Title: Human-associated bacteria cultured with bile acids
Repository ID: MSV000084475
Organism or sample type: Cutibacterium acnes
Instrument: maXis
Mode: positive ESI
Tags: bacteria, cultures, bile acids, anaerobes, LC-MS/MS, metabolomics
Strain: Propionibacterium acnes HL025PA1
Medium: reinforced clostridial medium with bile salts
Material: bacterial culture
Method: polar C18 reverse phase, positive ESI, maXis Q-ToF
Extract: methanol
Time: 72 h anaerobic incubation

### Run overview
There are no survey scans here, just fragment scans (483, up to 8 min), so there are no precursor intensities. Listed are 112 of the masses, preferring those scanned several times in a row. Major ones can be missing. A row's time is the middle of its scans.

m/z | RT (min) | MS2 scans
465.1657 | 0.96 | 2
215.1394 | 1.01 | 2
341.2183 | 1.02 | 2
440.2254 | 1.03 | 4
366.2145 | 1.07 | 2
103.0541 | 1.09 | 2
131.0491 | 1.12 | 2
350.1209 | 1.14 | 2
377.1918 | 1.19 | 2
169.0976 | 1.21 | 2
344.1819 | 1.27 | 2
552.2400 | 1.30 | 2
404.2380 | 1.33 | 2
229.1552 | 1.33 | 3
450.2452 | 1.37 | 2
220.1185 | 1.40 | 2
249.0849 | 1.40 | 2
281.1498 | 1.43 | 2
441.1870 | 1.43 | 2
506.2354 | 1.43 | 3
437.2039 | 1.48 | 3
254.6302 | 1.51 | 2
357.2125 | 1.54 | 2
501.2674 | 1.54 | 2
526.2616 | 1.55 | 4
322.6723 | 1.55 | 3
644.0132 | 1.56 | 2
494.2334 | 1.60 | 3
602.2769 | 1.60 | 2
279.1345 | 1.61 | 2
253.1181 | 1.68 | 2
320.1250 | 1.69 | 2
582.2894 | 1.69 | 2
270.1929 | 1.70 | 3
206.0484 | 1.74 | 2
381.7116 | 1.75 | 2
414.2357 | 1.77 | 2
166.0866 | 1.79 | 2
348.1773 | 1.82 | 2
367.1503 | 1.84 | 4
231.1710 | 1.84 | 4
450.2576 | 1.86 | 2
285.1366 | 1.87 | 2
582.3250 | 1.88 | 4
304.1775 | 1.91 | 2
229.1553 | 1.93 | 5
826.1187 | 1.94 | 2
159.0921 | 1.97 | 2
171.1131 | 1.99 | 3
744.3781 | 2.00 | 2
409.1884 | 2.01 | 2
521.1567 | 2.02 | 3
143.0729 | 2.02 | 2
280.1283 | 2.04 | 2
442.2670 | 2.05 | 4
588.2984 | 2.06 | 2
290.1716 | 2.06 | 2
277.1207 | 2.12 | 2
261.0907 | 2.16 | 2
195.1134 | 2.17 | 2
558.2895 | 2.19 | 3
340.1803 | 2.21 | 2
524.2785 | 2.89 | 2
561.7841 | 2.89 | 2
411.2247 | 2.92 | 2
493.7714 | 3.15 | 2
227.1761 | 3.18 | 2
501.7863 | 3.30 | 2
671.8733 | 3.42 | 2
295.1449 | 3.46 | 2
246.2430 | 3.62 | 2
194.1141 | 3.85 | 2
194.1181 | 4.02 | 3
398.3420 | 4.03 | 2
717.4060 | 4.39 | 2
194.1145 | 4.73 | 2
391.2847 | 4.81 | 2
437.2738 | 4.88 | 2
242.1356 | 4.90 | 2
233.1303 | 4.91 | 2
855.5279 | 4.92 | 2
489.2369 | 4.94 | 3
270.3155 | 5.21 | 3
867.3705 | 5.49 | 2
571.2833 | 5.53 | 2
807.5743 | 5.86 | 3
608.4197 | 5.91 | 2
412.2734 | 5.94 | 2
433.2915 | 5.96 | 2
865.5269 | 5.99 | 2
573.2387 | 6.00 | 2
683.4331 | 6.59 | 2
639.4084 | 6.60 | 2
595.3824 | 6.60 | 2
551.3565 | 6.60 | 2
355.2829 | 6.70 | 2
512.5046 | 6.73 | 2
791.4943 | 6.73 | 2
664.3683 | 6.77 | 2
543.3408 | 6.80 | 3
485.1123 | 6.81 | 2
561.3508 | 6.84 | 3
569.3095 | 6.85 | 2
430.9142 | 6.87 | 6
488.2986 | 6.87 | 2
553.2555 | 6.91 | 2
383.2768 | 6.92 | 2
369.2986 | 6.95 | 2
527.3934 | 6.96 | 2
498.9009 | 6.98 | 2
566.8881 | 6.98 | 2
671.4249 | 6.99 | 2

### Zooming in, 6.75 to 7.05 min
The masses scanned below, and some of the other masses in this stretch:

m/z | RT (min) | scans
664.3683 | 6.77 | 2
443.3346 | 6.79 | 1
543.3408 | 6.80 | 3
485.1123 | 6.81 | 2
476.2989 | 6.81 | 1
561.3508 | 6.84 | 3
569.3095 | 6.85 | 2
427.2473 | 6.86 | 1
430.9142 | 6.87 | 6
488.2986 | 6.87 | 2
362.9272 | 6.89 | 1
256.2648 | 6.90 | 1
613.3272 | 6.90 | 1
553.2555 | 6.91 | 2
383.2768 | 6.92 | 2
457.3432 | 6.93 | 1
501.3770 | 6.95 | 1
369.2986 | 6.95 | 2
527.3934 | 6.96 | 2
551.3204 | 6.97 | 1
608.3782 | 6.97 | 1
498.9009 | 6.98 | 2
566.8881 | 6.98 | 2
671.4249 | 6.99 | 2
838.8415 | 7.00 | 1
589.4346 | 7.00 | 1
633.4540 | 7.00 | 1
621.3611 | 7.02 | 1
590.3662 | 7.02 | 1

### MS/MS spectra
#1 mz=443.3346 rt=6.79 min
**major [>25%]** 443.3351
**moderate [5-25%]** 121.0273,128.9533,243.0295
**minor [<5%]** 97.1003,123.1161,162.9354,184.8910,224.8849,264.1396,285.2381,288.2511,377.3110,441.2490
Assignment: Small ions: 123.1161 C9H15+, 97.1003 C7H13+.

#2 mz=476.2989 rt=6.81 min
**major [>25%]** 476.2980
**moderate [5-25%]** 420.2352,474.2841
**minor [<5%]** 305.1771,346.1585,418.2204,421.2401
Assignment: Tentative composition C25H43NNaO6+. This scan alone may not settle the call.

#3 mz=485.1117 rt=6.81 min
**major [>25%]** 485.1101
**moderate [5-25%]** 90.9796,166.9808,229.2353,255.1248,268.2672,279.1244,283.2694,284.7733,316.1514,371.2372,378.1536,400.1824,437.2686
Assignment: Tentative composition C23H21F3N2NaO3S+. Another ion of the same compound would help confirm this.

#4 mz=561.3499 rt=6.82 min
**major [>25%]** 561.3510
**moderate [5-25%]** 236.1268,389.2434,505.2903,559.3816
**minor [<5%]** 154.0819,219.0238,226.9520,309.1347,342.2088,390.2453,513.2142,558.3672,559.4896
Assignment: Tentative composition C29H50N2NaO7+. This scan alone may not settle the call.

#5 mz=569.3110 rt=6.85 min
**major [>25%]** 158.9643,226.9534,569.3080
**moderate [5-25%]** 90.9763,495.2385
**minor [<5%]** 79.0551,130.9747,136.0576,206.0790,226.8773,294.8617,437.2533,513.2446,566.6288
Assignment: Tentative composition C31H46NaO8+. This scan alone may not settle the call.

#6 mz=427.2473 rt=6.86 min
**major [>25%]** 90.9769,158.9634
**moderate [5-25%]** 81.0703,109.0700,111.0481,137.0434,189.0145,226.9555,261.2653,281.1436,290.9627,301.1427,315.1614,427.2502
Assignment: Tentative composition C24H36NaO5+. This scan alone may not settle the call. Much of the strong signal is not assigned to this ion.

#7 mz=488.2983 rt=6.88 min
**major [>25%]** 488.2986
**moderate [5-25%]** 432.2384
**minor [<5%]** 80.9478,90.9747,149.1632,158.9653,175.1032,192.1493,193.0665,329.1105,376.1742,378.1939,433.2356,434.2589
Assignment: Tentative composition C26H43NNaO6+. This scan alone may not settle the call.

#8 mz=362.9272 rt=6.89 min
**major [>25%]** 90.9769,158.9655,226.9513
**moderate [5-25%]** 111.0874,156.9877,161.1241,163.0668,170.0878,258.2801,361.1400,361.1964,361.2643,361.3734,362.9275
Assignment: Reads as salt cluster ion.

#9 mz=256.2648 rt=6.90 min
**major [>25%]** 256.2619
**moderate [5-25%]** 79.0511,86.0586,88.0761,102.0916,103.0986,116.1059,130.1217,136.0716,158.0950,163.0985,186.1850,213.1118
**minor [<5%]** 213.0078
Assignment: Tentative composition C16H34NO+.

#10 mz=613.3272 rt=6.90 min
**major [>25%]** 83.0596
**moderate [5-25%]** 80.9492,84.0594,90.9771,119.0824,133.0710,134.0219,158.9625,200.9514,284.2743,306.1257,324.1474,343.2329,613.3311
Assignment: Tentative composition C34H37N12+. This scan alone may not settle the call.
Peak formulas, by exact mass:
83.0596 C4H7N2+
613.3311 precursor

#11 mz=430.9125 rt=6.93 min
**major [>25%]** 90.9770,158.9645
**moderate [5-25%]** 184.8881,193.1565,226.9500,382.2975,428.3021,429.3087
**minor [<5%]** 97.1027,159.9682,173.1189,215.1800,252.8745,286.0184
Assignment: Reads as salt cluster ion.

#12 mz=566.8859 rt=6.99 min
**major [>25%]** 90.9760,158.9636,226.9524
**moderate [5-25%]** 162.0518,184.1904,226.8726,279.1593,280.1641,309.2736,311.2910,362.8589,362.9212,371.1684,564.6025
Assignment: Reads as salt cluster ion.

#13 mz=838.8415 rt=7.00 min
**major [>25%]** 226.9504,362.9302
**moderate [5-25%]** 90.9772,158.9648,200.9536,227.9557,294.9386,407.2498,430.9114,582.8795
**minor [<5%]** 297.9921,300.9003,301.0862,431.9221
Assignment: Reads as salt cluster ion.

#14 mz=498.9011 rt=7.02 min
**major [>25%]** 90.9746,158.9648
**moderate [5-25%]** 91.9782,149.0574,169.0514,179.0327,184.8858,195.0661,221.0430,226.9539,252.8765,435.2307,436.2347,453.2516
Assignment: Reads as salt cluster ion. This scan alone may not settle the call.

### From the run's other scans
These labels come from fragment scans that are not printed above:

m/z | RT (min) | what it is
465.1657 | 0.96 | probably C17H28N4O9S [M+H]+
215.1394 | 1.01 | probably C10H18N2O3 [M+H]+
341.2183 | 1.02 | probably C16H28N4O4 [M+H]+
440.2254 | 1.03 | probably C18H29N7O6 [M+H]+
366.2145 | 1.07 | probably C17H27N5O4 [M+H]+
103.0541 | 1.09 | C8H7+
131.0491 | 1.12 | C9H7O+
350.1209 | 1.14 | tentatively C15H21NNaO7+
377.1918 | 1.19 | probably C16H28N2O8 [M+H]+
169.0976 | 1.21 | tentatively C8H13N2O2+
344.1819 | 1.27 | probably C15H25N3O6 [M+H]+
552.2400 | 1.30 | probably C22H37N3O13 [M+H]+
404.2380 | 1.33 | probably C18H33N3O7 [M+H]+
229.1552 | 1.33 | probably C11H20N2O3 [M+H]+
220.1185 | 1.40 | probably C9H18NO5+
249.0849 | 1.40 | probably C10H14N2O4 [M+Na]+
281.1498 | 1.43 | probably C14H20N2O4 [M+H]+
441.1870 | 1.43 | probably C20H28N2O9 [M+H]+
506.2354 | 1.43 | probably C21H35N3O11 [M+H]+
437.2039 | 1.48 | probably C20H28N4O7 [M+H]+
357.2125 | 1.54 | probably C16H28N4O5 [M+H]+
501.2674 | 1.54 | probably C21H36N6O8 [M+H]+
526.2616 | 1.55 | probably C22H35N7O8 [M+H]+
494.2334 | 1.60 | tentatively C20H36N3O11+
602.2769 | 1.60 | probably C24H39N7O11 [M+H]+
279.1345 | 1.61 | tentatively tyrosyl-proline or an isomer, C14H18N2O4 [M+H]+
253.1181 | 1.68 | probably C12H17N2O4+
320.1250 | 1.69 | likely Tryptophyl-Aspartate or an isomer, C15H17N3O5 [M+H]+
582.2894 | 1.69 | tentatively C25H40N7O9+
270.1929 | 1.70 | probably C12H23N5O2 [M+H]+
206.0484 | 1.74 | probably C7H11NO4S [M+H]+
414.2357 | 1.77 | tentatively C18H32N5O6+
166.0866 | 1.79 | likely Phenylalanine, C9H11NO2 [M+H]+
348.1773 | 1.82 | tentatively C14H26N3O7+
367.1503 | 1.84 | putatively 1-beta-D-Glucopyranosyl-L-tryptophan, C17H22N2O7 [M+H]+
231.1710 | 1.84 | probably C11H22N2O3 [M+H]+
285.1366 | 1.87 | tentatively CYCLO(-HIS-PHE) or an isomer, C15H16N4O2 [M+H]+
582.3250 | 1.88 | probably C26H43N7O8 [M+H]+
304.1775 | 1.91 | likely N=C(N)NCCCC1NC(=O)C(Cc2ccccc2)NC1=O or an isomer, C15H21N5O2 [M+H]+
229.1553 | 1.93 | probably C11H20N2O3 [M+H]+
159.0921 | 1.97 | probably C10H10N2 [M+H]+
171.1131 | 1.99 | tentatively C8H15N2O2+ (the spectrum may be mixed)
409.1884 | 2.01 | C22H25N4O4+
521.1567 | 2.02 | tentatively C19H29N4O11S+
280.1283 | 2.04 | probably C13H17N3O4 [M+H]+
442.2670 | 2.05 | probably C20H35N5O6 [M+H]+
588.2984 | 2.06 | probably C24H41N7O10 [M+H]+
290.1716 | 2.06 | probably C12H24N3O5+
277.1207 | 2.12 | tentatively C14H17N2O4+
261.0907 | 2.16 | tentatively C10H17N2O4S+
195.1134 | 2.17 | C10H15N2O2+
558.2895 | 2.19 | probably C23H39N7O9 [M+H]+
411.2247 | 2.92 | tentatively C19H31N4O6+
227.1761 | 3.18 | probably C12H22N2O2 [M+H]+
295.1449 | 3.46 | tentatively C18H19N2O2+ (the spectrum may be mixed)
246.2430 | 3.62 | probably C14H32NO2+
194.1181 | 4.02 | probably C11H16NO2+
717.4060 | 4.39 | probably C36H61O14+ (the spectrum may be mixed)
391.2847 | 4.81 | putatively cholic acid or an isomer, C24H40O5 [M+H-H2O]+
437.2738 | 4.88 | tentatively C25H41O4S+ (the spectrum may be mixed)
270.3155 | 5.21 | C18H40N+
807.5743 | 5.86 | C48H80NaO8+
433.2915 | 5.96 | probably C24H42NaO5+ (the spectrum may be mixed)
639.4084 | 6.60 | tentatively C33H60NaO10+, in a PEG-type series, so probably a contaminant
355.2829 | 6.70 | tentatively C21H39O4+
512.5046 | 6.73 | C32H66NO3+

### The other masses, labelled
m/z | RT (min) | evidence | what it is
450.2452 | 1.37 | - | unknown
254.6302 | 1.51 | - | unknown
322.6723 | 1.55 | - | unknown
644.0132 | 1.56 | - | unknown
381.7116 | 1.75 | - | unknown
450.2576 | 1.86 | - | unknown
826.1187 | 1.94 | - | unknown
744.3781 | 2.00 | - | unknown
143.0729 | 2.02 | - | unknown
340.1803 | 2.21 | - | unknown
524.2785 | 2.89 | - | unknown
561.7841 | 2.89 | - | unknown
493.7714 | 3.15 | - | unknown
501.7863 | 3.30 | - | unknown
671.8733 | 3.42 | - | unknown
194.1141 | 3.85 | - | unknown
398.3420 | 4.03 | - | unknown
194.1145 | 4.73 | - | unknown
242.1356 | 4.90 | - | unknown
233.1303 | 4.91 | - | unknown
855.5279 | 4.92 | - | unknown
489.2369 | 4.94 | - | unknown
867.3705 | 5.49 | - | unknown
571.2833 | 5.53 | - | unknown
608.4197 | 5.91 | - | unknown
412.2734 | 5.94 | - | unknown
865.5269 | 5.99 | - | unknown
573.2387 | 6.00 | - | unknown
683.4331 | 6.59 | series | probably a PEG-type polymer or detergent, in a series with steps of C2H4O
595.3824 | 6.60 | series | probably a PEG-type polymer or detergent, in a series with steps of C2H4O
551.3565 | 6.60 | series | probably a PEG-type polymer or detergent, in a series with steps of C2H4O
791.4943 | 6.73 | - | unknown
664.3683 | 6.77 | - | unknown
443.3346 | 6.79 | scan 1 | unknown
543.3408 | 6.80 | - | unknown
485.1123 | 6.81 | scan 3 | tentatively C23H21F3N2NaO3S+
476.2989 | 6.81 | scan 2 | tentatively C25H43NNaO6+
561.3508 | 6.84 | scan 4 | tentatively C29H50N2NaO7+
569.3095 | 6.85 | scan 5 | tentatively C31H46NaO8+
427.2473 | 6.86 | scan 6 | tentatively C24H36NaO5+ (the spectrum may be mixed)
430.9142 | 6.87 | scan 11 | probably a salt cluster ion
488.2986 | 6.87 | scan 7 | tentatively C26H43NNaO6+
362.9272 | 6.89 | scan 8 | probably a salt cluster ion
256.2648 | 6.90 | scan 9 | tentatively C16H34NO+
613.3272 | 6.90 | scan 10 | tentatively C34H37N12+
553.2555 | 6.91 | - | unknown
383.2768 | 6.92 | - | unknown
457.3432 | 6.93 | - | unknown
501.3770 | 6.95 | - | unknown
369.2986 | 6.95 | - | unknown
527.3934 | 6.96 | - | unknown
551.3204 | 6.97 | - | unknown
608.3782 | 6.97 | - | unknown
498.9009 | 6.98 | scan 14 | probably a salt cluster ion
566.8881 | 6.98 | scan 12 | probably a salt cluster ion
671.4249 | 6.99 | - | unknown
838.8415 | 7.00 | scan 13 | probably a salt cluster ion
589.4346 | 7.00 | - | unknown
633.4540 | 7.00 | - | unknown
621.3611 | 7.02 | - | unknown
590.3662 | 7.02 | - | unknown